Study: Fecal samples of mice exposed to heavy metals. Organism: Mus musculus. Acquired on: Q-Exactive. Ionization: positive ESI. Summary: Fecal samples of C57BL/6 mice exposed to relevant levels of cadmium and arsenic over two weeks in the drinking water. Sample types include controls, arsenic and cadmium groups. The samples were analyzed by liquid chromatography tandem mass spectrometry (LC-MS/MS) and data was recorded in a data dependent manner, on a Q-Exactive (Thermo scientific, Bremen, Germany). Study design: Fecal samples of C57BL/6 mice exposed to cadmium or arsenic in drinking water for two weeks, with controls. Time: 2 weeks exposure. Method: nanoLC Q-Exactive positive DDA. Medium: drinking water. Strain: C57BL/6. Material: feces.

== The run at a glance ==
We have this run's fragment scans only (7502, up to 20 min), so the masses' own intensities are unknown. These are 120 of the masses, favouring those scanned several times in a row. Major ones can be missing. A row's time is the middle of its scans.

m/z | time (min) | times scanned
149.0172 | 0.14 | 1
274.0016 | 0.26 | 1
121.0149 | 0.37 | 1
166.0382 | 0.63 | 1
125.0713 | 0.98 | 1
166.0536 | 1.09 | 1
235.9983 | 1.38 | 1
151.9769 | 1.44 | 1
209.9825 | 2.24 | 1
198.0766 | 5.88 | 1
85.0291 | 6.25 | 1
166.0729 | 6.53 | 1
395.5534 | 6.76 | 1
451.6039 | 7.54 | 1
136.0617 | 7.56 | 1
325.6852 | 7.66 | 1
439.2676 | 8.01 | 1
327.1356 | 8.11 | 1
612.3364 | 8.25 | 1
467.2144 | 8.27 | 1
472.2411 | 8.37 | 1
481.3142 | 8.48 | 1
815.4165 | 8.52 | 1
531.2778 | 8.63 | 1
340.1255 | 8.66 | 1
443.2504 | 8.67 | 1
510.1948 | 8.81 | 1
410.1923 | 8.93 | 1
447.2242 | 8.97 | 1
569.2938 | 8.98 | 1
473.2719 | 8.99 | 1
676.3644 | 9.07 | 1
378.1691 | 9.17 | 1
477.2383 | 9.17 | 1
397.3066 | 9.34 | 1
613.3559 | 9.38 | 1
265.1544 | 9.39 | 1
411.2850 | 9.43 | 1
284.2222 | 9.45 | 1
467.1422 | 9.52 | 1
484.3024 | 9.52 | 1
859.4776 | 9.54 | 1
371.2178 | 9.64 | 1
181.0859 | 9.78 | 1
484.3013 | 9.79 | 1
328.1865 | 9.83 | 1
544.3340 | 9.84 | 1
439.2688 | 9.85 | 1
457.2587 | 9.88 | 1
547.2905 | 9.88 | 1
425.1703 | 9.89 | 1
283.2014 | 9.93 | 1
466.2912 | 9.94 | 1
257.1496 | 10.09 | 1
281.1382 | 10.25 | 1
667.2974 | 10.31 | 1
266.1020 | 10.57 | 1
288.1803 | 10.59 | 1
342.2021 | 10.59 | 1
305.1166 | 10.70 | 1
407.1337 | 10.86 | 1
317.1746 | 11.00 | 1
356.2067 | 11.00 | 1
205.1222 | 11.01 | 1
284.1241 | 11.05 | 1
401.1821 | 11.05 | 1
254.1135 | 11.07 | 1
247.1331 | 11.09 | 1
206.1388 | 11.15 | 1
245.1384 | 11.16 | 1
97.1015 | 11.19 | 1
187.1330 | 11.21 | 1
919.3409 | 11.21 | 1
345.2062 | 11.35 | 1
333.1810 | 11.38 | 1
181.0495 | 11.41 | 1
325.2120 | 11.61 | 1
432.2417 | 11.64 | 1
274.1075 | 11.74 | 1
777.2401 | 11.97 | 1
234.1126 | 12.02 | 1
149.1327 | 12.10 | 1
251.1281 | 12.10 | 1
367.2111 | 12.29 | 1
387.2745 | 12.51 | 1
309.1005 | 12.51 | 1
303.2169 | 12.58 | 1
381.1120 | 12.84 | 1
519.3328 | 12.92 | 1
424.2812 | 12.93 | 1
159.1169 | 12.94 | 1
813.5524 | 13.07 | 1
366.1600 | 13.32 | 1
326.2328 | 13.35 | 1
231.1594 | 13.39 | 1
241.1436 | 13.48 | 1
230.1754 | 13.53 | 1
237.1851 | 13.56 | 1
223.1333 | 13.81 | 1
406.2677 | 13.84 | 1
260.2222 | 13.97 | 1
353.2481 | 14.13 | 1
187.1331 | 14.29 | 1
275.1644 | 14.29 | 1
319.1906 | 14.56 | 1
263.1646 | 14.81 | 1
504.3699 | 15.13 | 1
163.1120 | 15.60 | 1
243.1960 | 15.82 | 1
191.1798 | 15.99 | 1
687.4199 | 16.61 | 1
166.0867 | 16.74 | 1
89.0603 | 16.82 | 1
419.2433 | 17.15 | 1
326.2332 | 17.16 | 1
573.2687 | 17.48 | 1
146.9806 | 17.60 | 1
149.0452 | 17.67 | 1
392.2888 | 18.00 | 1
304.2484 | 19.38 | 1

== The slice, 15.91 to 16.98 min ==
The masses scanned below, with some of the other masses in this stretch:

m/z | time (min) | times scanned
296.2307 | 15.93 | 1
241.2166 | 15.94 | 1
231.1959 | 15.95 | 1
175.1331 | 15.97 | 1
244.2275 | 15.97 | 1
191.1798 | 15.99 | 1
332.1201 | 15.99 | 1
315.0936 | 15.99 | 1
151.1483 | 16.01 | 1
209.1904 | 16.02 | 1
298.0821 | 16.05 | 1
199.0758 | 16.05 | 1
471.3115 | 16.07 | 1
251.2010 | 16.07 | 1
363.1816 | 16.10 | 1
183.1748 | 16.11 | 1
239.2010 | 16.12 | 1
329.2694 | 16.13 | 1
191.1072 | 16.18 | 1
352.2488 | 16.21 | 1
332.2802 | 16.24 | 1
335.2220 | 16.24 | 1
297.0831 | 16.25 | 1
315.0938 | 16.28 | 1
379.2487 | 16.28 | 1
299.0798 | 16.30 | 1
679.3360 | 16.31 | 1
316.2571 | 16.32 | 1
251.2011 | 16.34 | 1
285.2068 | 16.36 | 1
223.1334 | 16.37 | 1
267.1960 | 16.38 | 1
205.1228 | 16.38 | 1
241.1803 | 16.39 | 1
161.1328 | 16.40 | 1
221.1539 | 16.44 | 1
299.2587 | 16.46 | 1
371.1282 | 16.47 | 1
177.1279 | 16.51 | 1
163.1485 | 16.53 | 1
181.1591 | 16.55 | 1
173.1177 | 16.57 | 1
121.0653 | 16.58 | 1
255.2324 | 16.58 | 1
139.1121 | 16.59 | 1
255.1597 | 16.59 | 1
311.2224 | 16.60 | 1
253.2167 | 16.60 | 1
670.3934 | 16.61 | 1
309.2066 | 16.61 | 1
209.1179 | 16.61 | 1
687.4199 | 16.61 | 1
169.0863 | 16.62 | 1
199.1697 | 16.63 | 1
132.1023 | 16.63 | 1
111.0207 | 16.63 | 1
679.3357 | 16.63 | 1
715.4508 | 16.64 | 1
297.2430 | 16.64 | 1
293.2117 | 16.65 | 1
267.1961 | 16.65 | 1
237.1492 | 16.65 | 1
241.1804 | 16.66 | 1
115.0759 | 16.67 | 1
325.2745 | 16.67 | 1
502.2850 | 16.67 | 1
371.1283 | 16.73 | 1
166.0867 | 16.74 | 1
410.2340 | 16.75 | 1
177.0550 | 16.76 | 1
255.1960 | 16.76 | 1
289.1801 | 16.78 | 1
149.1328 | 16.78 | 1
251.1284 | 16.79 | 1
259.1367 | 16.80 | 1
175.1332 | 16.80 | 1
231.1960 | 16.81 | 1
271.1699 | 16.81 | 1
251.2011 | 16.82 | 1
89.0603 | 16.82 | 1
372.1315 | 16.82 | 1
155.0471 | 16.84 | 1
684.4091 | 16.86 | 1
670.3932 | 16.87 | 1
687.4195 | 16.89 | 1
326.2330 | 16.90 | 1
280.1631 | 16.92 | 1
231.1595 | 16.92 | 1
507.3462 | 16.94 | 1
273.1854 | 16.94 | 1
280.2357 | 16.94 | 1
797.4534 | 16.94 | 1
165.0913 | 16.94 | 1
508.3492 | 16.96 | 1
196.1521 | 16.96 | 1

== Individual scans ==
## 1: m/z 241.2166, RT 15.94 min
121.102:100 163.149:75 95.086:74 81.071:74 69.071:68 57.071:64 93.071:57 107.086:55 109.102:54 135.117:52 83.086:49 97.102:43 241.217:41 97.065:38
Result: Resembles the [M+H]+ spectrum of FA 18:1 (m/z 283.2632); the precursor differs by -C3H6. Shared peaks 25, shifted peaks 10. So [M+H]+ of C15H28O2. Suggests C3H6 fewer (shorter chain). The link is tentative.
Peaks:
- 57.071 = C4H9+
- 69.071 = C5H9+
- 81.071 = C6H9+
- 83.086 = C6H11+
- 93.071 = C7H9+
- 95.086 = C7H11+
- 97.065 = C6H9O+
- 97.102 = C7H13+
- 107.086 = C8H11+
- 109.102 = C8H13+
- 121.102 = C9H13+
- 163.149 = C12H19+
- 241.217 = C15H29O2+ precursor

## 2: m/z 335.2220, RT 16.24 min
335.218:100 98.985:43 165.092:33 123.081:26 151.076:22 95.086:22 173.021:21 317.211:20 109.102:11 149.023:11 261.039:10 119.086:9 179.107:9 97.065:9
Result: Fragments with one fitting formula: 119.086 C9H11+, 109.102 C8H13+, 97.065 C6H9O+, 95.086 C7H11+.

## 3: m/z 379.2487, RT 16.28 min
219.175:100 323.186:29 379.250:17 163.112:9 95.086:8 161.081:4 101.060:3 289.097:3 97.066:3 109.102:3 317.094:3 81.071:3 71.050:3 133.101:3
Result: Best ion formula, uncertain: C22H35O5+. Confidence 0.81.
Peaks:
- 95.086 = C7H11+
- 163.112 = C11H15O+
- 219.175 = C15H23O+
- 323.186 = C18H27O5+
- 379.250 = C22H35O5+ precursor

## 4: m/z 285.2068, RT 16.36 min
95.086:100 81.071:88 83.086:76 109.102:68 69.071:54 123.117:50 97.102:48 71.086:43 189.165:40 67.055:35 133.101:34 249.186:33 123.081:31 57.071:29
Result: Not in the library, but it fragments like Nephromopsic acid (CCCCCCCCCCCCCC1OC(=O)C(C)C1C(=O)O) offset by -42.0470 = -C3H6. 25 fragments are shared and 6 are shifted. Formula C16H28O4, [M+H]+. The link is tentative.
Peaks:
- 57.071 = C4H9+
- 67.055 = C5H7+
- 69.071 = C5H9+
- 71.086 = C5H11+
- 81.071 = C6H9+
- 83.086 = C6H11+
- 95.086 = C7H11+
- 97.102 = C7H13+
- 109.102 = C8H13+
- 123.081 = C8H11O+
- 123.117 = C9H15+
- 133.101 = C10H13+
- 189.165 = C14H21+
- 249.186 = C16H25O2+

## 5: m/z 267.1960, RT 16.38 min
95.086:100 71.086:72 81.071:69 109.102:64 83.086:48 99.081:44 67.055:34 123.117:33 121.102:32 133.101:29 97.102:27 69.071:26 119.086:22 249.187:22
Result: Level 3: related to FA 18:3;O, with -C2H4 (-28.0313 Da). (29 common, 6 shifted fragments) Formula C16H26O3, [M+H]+. Suggests C2H4 fewer (chain two carbons shorter). Treat the relationship as a lead only.
Peaks:
- 67.055 = C5H7+
- 69.071 = C5H9+
- 71.086 = C5H11+
- 81.071 = C6H9+
- 83.086 = C6H11+
- 95.086 = C7H11+
- 97.102 = C7H13+
- 99.081 = C6H11O+
- 109.102 = C8H13+
- 119.086 = C9H11+
- 121.102 = C9H13+
- 123.117 = C9H15+
- 133.101 = C10H13+
- 249.187 = C16H25O2+

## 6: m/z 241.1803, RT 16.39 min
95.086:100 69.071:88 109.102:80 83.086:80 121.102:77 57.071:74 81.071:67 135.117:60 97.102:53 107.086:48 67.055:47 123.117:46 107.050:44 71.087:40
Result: Level 3: related to FA 14:1, with +O -H2 (+13.9793 Da). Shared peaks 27, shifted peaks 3. So [M+H]+ of C14H24O3. Suggests CH2 oxidized to a carbonyl. The formula is firmer than the structure.
Peaks:
- 57.071 = C4H9+
- 67.055 = C5H7+
- 69.071 = C5H9+
- 71.087 = C5H11+
- 81.071 = C6H9+
- 83.086 = C6H11+
- 95.086 = C7H11+
- 97.102 = C7H13+
- 107.050 = C7H7O+
- 107.086 = C8H11+
- 109.102 = C8H13+
- 121.102 = C9H13+
- 123.117 = C9H15+
- 135.117 = C10H15+

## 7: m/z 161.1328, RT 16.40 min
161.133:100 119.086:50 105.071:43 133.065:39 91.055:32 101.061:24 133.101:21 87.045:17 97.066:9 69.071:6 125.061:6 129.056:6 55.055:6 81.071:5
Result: The ion is C12H17+. Confidence 1.00.
Peaks:
- 55.055 = C4H7+
- 69.071 = C5H9+
- 81.071 = C6H9+
- 91.055 = C7H7+
- 105.071 = C8H9+
- 119.086 = C9H11+
- 133.101 = C10H13+
- 161.133 = C12H17+ precursor
Possible structures for C12H18O [M+H-H2O]+ (probability):
- Propofol, CC(C)c1cccc(C(C)C)c1O, p=0.18
- p-Hydroxydiisopropylbenzene, CC(C)c1ccc(C(C)(C)O)cc1, p=0.04
- something else, p=0.78

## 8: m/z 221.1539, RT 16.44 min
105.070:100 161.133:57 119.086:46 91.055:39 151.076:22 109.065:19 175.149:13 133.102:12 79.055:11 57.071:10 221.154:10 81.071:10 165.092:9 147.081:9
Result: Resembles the [M+H-H2O]+ spectrum of Dihydrojasmonic Acid (CCCCCC1C(=O)CCC1CC(=O)O, m/z 195.1380); the precursor differs by +C2H2. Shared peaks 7, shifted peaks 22. That gives C14H21O2+. Suggests C2H2 more (two carbons and a double bond). The formula is firmer than the structure.
Peaks:
- 57.071 = C4H9+
- 79.055 = C6H7+
- 81.071 = C6H9+
- 91.055 = C7H7+
- 105.070 = C8H9+
- 109.065 = C7H9O+
- 119.086 = C9H11+
- 133.102 = C10H13+
- 147.081 = C10H11O+
- 151.076 = C9H11O2+
- 161.133 = C12H17+
- 165.092 = C10H13O2+
- 175.149 = C13H19+
- 221.154 = C14H21O2+ precursor

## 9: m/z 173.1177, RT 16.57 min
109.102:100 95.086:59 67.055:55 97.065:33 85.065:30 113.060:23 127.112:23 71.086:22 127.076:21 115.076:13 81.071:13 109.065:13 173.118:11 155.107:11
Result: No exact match. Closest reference: FA 9:2 ([M+H]+ 155.1067), shifted by +18.0106 (+H2O). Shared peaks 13, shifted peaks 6. That gives C9H17O3+. The link is tentative.
Peaks:
- 67.055 = C5H7+
- 81.071 = C6H9+
- 85.065 = C5H9O+
- 95.086 = C7H11+
- 97.065 = C6H9O+
- 109.065 = C7H9O+
- 109.102 = C8H13+
- 113.060 = C6H9O2+
- 115.076 = C6H11O2+
- 127.076 = C7H11O2+
- 127.112 = C8H15O+
- 155.107 = C9H15O2+
- 173.118 = C9H17O3+ precursor

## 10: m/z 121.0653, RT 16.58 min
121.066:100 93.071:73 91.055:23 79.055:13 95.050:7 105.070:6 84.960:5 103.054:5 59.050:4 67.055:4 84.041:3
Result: The ion is C8H9O+. Confidence 1.00.
Peaks:
- 67.055 = C5H7+
- 79.055 = C6H7+
- 91.055 = C7H7+
- 93.071 = C7H9+
- 95.050 = C6H7O+
- 103.054 = C8H7+
- 121.066 = C8H9O+ precursor

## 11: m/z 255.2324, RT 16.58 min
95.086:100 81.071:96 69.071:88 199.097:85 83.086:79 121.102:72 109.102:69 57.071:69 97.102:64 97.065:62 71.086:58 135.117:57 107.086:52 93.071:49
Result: The ion is C16H31O2+. Confidence 1.00. Class: Fatty Acyls.
Peaks:
- 57.071 = C4H9+
- 69.071 = C5H9+
- 71.086 = C5H11+
- 81.071 = C6H9+
- 83.086 = C6H11+
- 93.071 = C7H9+
- 95.086 = C7H11+
- 97.065 = C6H9O+
- 97.102 = C7H13+
- 107.086 = C8H11+
- 109.102 = C8H13+
- 121.102 = C9H13+
- 135.117 = C10H15+

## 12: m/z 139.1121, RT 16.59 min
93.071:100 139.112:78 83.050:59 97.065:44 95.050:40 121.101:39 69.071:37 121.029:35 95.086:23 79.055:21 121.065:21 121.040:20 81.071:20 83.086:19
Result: The ion is C9H15O+. Confidence 1.00.
Peaks:
- 69.071 = C5H9+
- 79.055 = C6H7+
- 81.071 = C6H9+
- 83.050 = C5H7O+
- 83.086 = C6H11+
- 93.071 = C7H9+
- 95.050 = C6H7O+
- 95.086 = C7H11+
- 97.065 = C6H9O+
- 121.101 = C9H13+
- 139.112 = C9H15O+ precursor

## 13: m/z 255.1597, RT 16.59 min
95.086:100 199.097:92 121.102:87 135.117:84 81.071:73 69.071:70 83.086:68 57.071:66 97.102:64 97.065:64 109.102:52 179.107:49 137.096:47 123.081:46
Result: The ion is C14H23O4+. Confidence 0.95.
Peaks:
- 57.071 = C4H9+
- 69.071 = C5H9+
- 81.071 = C6H9+
- 83.086 = C6H11+
- 95.086 = C7H11+
- 97.065 = C6H9O+
- 97.102 = C7H13+
- 109.102 = C8H13+
- 121.102 = C9H13+
- 123.081 = C8H11O+
- 135.117 = C10H15+
- 137.096 = C9H13O+
- 179.107 = C11H15O2+
- 199.097 = C10H15O4+

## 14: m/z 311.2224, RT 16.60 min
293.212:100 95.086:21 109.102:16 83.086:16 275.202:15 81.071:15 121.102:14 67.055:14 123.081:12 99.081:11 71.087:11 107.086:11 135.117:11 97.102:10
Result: The ion is C18H31O4+. Confidence 1.00.
Peaks:
- 67.055 = C5H7+
- 71.087 = C5H11+
- 81.071 = C6H9+
- 83.086 = C6H11+
- 95.086 = C7H11+
- 97.102 = C7H13+
- 99.081 = C6H11O+
- 107.086 = C8H11+
- 109.102 = C8H13+
- 121.102 = C9H13+
- 123.081 = C8H11O+
- 135.117 = C10H15+
- 275.202 = C18H27O2+
- 293.212 = C18H29O3+

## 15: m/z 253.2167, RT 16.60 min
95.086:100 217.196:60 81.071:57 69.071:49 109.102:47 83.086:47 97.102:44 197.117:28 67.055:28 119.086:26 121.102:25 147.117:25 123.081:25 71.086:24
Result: The ion is C16H29O2+. Confidence 1.00. Class: Fatty Acyls.
Peaks:
- 67.055 = C5H7+
- 69.071 = C5H9+
- 71.086 = C5H11+
- 81.071 = C6H9+
- 83.086 = C6H11+
- 95.086 = C7H11+
- 97.102 = C7H13+
- 109.102 = C8H13+
- 119.086 = C9H11+
- 121.102 = C9H13+
- 123.081 = C8H11O+
- 217.196 = C16H25+

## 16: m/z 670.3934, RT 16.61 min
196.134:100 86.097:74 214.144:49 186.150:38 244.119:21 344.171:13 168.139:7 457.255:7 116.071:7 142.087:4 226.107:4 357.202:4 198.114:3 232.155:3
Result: Likely formula C33H55N3O11 ([M+H]+, ion C33H56N3O11+). Confidence 0.93. Class: Peptidomimetics.
Peaks:
- 86.097 = C5H12N+
- 116.071 = C5H10NO2+
- 142.087 = C7H12NO2+
- 168.139 = C10H18NO+
- 186.150 = C10H20NO2+
- 196.134 = C11H18NO2+
- 214.144 = C11H20NO3+
- 244.119 = C11H18NO5+
- 344.171 = C16H26NO7+
- 457.255 = C22H37N2O8+
Possible structures for C33H55N3O11 [M+H]+ (probability):
- CC(C)C1OC(=O)C(C(C)C)N(C)C(=O)C(C(C)C)OC(=O)C(C(C)C(=O)O)N(C)C(=O)C(C(C)C)OC(=O)C(C(C)C)N(C)C1=O (in silico), p=0.18
- something else, p=0.82

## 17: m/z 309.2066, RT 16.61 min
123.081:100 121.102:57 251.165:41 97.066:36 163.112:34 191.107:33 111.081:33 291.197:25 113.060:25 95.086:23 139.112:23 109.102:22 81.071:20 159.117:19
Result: The ion is C18H29O4+. Confidence 0.98.
Peaks:
- 81.071 = C6H9+
- 95.086 = C7H11+
- 97.066 = C6H9O+
- 109.102 = C8H13+
- 111.081 = C7H11O+
- 113.060 = C6H9O2+
- 121.102 = C9H13+
- 123.081 = C8H11O+
- 139.112 = C9H15O+
- 159.117 = C12H15+
- 163.112 = C11H15O+
- 191.107 = C12H15O2+
- 251.165 = C15H23O3+
- 291.197 = C18H27O3+

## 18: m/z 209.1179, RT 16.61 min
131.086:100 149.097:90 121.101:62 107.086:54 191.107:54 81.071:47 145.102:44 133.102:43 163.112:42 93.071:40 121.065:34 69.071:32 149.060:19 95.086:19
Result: The ion is C12H17O3+. Confidence 1.00.
Peaks:
- 69.071 = C5H9+
- 81.071 = C6H9+
- 93.071 = C7H9+
- 95.086 = C7H11+
- 107.086 = C8H11+
- 121.065 = C8H9O+
- 121.101 = C9H13+
- 131.086 = C10H11+
- 133.102 = C10H13+
- 145.102 = C11H13+
- 149.060 = C9H9O2+
- 149.097 = C10H13O+
- 163.112 = C11H15O+
- 191.107 = C12H15O2+

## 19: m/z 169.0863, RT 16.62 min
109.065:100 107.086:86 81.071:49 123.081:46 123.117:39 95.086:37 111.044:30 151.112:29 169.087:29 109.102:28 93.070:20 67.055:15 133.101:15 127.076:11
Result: Likely formula C9H12O3 ([M+H]+, ion C9H13O3+). Confidence 0.78.
Peaks:
- 67.055 = C5H7+
- 81.071 = C6H9+
- 93.070 = C7H9+
- 95.086 = C7H11+
- 107.086 = C8H11+
- 109.065 = C7H9O+
- 111.044 = C6H7O2+
- 123.081 = C8H11O+
- 127.076 = C7H11O2+
- 169.087 = C9H13O3+ precursor

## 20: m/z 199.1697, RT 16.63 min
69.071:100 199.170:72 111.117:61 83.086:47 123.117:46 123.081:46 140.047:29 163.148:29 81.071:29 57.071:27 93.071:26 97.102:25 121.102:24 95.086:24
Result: Likely formula C12H22O2 ([M+H]+, ion C12H23O2+). Confidence 1.00.
Peaks:
- 57.071 = C4H9+
- 69.071 = C5H9+
- 81.071 = C6H9+
- 83.086 = C6H11+
- 93.071 = C7H9+
- 95.086 = C7H11+
- 97.102 = C7H13+
- 111.117 = C8H15+
- 121.102 = C9H13+
- 123.117 = C9H15+
- 163.148 = C12H19+
- 199.170 = C12H23O2+ precursor
Possible structures for C12H22O2 [M+H]+ (probability):
- 5-Dodecanolide, CCCCCCCC1CCCC(=O)O1, p=0.17
- Allyl nonanoate, C=CCOC(=O)CCCCCCCC, p=0.04
- CCCCCC=CCOC(=O)C(C)C (in silico), p=0.03
- something else, p=0.76

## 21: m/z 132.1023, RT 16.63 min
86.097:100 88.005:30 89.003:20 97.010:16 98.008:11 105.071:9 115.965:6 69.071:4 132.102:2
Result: Likely formula C6H13NO2 ([M+H]+, ion C6H14NO2+). Confidence 1.00. Class: Carboxylic acids and derivatives.
Peaks:
- 86.097 = C5H12N+
- 132.102 = C6H14NO2+ precursor
Possible structures for C6H13NO2 [M+H]+ (probability):
- Leucine, CC(C)CC(N)C(=O)O, p=0.13
- Isoleucine, CCC(C)C(N)C(=O)O, p=0.06
- Norleucine, CCCCC(N)C(=O)O, p=0.04
- something else, p=0.77

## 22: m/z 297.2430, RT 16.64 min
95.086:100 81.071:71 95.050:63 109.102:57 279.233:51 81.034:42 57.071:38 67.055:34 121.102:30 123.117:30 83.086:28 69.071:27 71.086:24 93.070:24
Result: The ion is C18H33O3+. Confidence 1.00.
Peaks:
- 57.071 = C4H9+
- 67.055 = C5H7+
- 69.071 = C5H9+
- 71.086 = C5H11+
- 81.034 = C5H5O+
- 81.071 = C6H9+
- 83.086 = C6H11+
- 93.070 = C7H9+
- 95.050 = C6H7O+
- 95.086 = C7H11+
- 109.102 = C8H13+
- 121.102 = C9H13+
- 123.117 = C9H15+
- 279.233 = C18H31O2+

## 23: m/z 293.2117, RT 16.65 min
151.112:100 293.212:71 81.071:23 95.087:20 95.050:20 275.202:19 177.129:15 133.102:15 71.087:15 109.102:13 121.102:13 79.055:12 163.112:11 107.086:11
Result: The ion is C18H29O3+. Confidence 1.00.
Peaks:
- 71.087 = C5H11+
- 79.055 = C6H7+
- 81.071 = C6H9+
- 95.050 = C6H7O+
- 95.087 = C7H11+
- 107.086 = C8H11+
- 109.102 = C8H13+
- 121.102 = C9H13+
- 133.102 = C10H13+
- 151.112 = C10H15O+
- 163.112 = C11H15O+
- 177.129 = C12H17O+
- 275.202 = C18H27O2+
- 293.212 = C18H29O3+ precursor

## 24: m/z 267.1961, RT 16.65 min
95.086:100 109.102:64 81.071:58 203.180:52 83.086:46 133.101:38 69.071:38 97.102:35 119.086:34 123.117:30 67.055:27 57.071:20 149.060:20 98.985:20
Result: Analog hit: FA 18:2;O | [M+H]+ | delta -30.0470 | -C2H6. (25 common, 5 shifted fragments) So [M+H]+ of C16H26O3. The link is tentative.
Peaks:
- 57.071 = C4H9+
- 67.055 = C5H7+
- 69.071 = C5H9+
- 81.071 = C6H9+
- 83.086 = C6H11+
- 95.086 = C7H11+
- 97.102 = C7H13+
- 109.102 = C8H13+
- 119.086 = C9H11+
- 123.117 = C9H15+
- 133.101 = C10H13+

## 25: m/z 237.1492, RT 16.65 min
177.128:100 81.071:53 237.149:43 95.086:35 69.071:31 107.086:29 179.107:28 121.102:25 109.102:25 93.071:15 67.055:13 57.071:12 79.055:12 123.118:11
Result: The ion is C14H21O3+. Confidence 1.00.
Peaks:
- 57.071 = C4H9+
- 67.055 = C5H7+
- 69.071 = C5H9+
- 79.055 = C6H7+
- 81.071 = C6H9+
- 93.071 = C7H9+
- 95.086 = C7H11+
- 107.086 = C8H11+
- 109.102 = C8H13+
- 121.102 = C9H13+
- 123.118 = C9H15+
- 177.128 = C12H17O+
- 179.107 = C11H15O2+
- 237.149 = C14H21O3+ precursor

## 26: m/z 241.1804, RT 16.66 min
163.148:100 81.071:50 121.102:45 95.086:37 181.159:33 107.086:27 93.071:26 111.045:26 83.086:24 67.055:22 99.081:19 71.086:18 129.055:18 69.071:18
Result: Level 3: related to the [M+H-H2O]+ ion of 12-Hydroxy lauric acid, O=C(O)CCCCCCCCCCCO, with +C2H2O (+42.0106 Da). (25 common, 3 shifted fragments) Ion formula C14H25O3+. Probably an acetyl group added; the site is not known. Treat the relationship as a lead only.
Peaks:
- 67.055 = C5H7+
- 69.071 = C5H9+
- 71.086 = C5H11+
- 81.071 = C6H9+
- 83.086 = C6H11+
- 93.071 = C7H9+
- 95.086 = C7H11+
- 99.081 = C6H11O+
- 107.086 = C8H11+
- 121.102 = C9H13+
- 163.148 = C12H19+
- 181.159 = C12H21O+

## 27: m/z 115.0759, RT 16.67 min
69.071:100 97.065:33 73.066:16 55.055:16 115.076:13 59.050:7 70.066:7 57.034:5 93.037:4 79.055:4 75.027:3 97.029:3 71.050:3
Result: Likely formula C6H10O2 ([M+H]+, ion C6H11O2+). Confidence 0.99. Class: Lactones.
Peaks:
- 55.055 = C4H7+
- 57.034 = C3H5O+
- 59.050 = C3H7O+
- 69.071 = C5H9+
- 73.066 = C4H9O+
- 97.065 = C6H9O+
- 115.076 = C6H11O2+ precursor

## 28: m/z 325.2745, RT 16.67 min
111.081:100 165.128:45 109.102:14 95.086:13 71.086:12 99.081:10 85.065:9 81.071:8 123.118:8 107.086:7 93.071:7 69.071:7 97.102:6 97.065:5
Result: Likely formula C20H36O3 ([M+H]+, ion C20H37O3+). Confidence 0.84.
Peaks:
- 69.071 = C5H9+
- 71.086 = C5H11+
- 81.071 = C6H9+
- 85.065 = C5H9O+
- 93.071 = C7H9+
- 95.086 = C7H11+
- 97.065 = C6H9O+
- 97.102 = C7H13+
- 99.081 = C6H11O+
- 107.086 = C8H11+
- 109.102 = C8H13+
- 111.081 = C7H11O+
- 123.118 = C9H15+
- 165.128 = C11H17O+

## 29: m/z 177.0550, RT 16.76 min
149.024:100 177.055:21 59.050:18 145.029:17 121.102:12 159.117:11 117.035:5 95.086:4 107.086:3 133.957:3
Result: Best ion formula, uncertain: C10H9O3+. Confidence 0.87.
Peaks:
- 117.035 = C8H5O+
- 145.029 = C9H5O2+
- 149.024 = C8H5O3+
- 177.055 = C10H9O3+ precursor

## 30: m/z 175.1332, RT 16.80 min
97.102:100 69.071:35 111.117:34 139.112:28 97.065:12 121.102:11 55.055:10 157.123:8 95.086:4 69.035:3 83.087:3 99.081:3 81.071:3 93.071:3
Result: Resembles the [M+H]+ spectrum of Allyl hexanoate (C=CCOC(=O)CCCCC, m/z 157.1223); the precursor differs by +H2O. 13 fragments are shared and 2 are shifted. Ion formula C9H19O3+. The scaffold is a hypothesis.
Peaks:
- 55.055 = C4H7+
- 69.035 = C4H5O+
- 69.071 = C5H9+
- 81.071 = C6H9+
- 83.087 = C6H11+
- 93.071 = C7H9+
- 95.086 = C7H11+
- 97.065 = C6H9O+
- 97.102 = C7H13+
- 99.081 = C6H11O+
- 111.117 = C8H15+
- 121.102 = C9H13+
- 139.112 = C9H15O+
- 157.123 = C9H17O2+

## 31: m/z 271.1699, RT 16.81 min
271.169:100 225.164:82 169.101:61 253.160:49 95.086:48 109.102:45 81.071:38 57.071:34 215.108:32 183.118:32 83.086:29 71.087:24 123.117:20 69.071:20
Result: The ion is C18H23O2+. Confidence 0.99.
Peaks:
- 57.071 = C4H9+
- 69.071 = C5H9+
- 71.087 = C5H11+
- 81.071 = C6H9+
- 83.086 = C6H11+
- 95.086 = C7H11+
- 109.102 = C8H13+
- 123.117 = C9H15+
- 169.101 = C13H13+
- 183.118 = C14H15+
- 215.108 = C14H15O2+
- 225.164 = C17H21+
- 253.160 = C18H21O+
- 271.169 = C18H23O2+ precursor

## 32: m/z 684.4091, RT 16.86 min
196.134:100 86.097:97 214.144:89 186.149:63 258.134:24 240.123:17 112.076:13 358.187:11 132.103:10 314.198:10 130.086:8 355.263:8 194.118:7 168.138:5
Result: Level 3: related to the [M+H]+ ion of Enniatin B, CC(C)C1OC(=O)C(C(C)C)N(C)C(=O)C(C(C)C)OC(=O)C(C(C)C)N(C)C(=O)C(C(C)C)OC(=O)C(C(C)C)N(C)C1=O, with +CO2 (+43.9898 Da). (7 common, 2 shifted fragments) So [M+H]+ of C34H57N3O11. The link is tentative.
Peaks:
- 86.097 = C5H12N+
- 130.086 = C6H12NO2+
- 132.103 = C6H14NO2+
- 168.138 = C10H18NO+
- 186.149 = C10H20NO2+
- 196.134 = C11H18NO2+
- 214.144 = C11H20NO3+
- 240.123 = C12H18NO4+
- 258.134 = C12H20NO5+
- 314.198 = C16H28NO5+
- 358.187 = C17H28NO7+

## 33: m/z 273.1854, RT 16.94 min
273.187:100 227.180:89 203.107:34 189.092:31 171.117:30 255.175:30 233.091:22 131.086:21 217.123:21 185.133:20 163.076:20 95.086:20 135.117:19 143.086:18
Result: The ion is C18H25O2+. Confidence 1.00.
Peaks:
- 95.086 = C7H11+
- 131.086 = C10H11+
- 135.117 = C10H15+
- 143.086 = C11H11+
- 163.076 = C10H11O2+
- 171.117 = C13H15+
- 185.133 = C14H17+
- 189.092 = C12H13O2+
- 203.107 = C13H15O2+
- 217.123 = C14H17O2+
- 227.180 = C17H23+
- 255.175 = C18H23O+
- 273.187 = C18H25O2+ precursor

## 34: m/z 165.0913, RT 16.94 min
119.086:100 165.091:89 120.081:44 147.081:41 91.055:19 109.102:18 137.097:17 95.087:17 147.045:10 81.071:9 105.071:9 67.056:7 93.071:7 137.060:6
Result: Neutral losses: H2O to 147.081, CO to 137.097, CH2O2 to 119.086. Fragments with one fitting formula: 137.097 C9H13O+, 120.081 C8H10N+, 119.086 C9H11+, 109.102 C8H13+, 105.071 C8H9+, 95.087 C7H11+, 93.071 C7H9+, 91.055 C7H7+, 81.071 C6H9+.

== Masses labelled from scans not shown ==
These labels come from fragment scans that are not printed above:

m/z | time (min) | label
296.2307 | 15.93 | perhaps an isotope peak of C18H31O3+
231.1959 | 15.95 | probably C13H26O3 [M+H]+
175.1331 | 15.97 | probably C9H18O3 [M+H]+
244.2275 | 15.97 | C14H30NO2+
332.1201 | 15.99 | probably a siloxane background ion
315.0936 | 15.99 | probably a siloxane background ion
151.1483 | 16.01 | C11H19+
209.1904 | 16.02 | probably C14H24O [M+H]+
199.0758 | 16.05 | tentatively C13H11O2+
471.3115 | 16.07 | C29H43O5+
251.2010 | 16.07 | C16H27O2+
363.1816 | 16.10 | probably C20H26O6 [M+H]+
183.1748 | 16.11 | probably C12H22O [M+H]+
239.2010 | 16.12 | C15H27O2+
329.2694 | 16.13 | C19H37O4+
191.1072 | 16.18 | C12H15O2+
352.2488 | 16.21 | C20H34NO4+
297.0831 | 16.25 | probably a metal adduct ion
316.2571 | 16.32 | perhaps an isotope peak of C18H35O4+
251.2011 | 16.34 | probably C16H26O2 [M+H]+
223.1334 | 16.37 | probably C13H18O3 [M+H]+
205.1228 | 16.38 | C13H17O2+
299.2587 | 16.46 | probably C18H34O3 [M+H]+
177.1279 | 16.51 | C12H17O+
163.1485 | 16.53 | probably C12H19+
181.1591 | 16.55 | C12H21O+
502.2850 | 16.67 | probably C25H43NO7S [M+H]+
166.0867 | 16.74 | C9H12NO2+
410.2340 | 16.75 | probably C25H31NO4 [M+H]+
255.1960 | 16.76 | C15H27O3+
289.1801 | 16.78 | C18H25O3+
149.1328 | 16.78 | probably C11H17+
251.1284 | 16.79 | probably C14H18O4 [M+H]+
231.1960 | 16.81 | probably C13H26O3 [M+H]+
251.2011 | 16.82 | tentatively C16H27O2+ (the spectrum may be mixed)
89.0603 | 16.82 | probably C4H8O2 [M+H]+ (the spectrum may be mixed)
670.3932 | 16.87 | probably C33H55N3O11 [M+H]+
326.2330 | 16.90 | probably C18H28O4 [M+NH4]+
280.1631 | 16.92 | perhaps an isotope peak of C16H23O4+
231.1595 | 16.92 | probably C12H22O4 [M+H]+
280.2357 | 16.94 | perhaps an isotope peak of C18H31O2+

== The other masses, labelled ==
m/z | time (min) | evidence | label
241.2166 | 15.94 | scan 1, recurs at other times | probably C15H28O2 [M+H]+ (perhaps background, or a peak's tail)
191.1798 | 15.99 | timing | probably [M+H-H2O]+ of the molecule that gives 209.1904 (C14H24O)
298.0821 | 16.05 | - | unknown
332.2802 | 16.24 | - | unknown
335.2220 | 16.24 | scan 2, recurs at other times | unknown (perhaps background, or a peak's tail)
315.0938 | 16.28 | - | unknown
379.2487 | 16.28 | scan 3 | tentatively C22H35O5+
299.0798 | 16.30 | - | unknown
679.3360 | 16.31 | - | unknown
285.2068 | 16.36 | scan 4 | probably C16H28O4 [M+H]+
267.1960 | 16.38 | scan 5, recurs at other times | probably C16H26O3 [M+H]+ (perhaps background, or a peak's tail)
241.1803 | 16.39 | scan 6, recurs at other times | probably C14H24O3 [M+H]+ (perhaps background, or a peak's tail)
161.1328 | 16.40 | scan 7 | C12H17+
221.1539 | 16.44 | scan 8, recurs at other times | C14H21O2+ (perhaps background, or a peak's tail)
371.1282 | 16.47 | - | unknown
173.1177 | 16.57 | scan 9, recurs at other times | C9H17O3+ (perhaps background, or a peak's tail)
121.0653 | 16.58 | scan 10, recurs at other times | C8H9O+ (perhaps background, or a peak's tail)
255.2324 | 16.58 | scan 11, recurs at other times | C16H31O2+ (perhaps background, or a peak's tail)
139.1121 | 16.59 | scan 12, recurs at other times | C9H15O+ (perhaps background, or a peak's tail)
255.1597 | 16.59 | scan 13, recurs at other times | C14H23O4+ (perhaps background, or a peak's tail)
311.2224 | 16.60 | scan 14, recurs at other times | C18H31O4+ (perhaps background, or a peak's tail)
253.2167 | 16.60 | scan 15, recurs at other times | C16H29O2+ (perhaps background, or a peak's tail)
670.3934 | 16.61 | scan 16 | probably C33H55N3O11 [M+H]+
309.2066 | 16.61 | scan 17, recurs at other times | C18H29O4+ (perhaps background, or a peak's tail)
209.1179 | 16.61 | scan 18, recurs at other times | C12H17O3+ (perhaps background, or a peak's tail)
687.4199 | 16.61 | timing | probably [M+NH4]+ of the molecule that gives 670.3934 (C33H55N3O11)
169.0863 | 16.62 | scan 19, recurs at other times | probably C9H12O3 [M+H]+ (perhaps background, or a peak's tail)
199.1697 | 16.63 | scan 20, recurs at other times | probably C12H22O2 [M+H]+ (perhaps background, or a peak's tail)
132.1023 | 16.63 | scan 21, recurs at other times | probably C6H13NO2 [M+H]+ (perhaps background, or a peak's tail)
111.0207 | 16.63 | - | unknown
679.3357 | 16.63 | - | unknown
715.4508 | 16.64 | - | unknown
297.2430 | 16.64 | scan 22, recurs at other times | C18H33O3+ (perhaps background, or a peak's tail)
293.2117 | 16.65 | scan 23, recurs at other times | C18H29O3+ (perhaps background, or a peak's tail)
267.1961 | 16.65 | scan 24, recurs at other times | probably C16H26O3 [M+H]+ (perhaps background, or a peak's tail)
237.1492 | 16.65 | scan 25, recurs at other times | C14H21O3+ (perhaps background, or a peak's tail)
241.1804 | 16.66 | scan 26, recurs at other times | C14H25O3+ (perhaps background, or a peak's tail)
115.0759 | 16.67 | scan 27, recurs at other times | probably C6H10O2 [M+H]+ (perhaps background, or a peak's tail)
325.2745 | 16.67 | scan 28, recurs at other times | probably C20H36O3 [M+H]+ (perhaps background, or a peak's tail)
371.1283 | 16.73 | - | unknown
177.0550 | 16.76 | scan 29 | tentatively C10H9O3+
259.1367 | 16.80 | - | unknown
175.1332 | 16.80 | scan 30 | C9H19O3+
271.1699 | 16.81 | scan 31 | C18H23O2+
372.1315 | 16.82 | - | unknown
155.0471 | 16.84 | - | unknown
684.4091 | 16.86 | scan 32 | probably C34H57N3O11 [M+H]+
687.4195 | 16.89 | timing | probably [M+NH4]+ of the molecule that gives 670.3932 (C33H55N3O11)
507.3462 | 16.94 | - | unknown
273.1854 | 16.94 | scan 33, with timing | probably [M+H-2H2O]+ of the molecule that gives 326.2330 (C18H28O4)
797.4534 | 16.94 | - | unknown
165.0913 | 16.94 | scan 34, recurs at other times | unknown (perhaps background, or a peak's tail)
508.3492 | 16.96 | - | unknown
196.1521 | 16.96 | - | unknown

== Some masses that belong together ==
- At 16.02 min, 2 masses probably come from one molecule, C14H24O: 209.1904 [M+H]+ and 191.1798 [M+H-H2O]+.
- At 16.61 min, 2 masses probably come from one molecule, C33H55N3O11: 670.3934 [M+H]+ and 687.4199 [M+NH4]+.
- At 16.87 min, 2 masses probably come from one molecule, C33H55N3O11: 670.3932 [M+H]+ and 687.4195 [M+NH4]+.
- At 16.90 min, 2 masses probably come from one molecule, C18H28O4: 326.2330 [M+NH4]+ and 273.1854 [M+H-2H2O]+.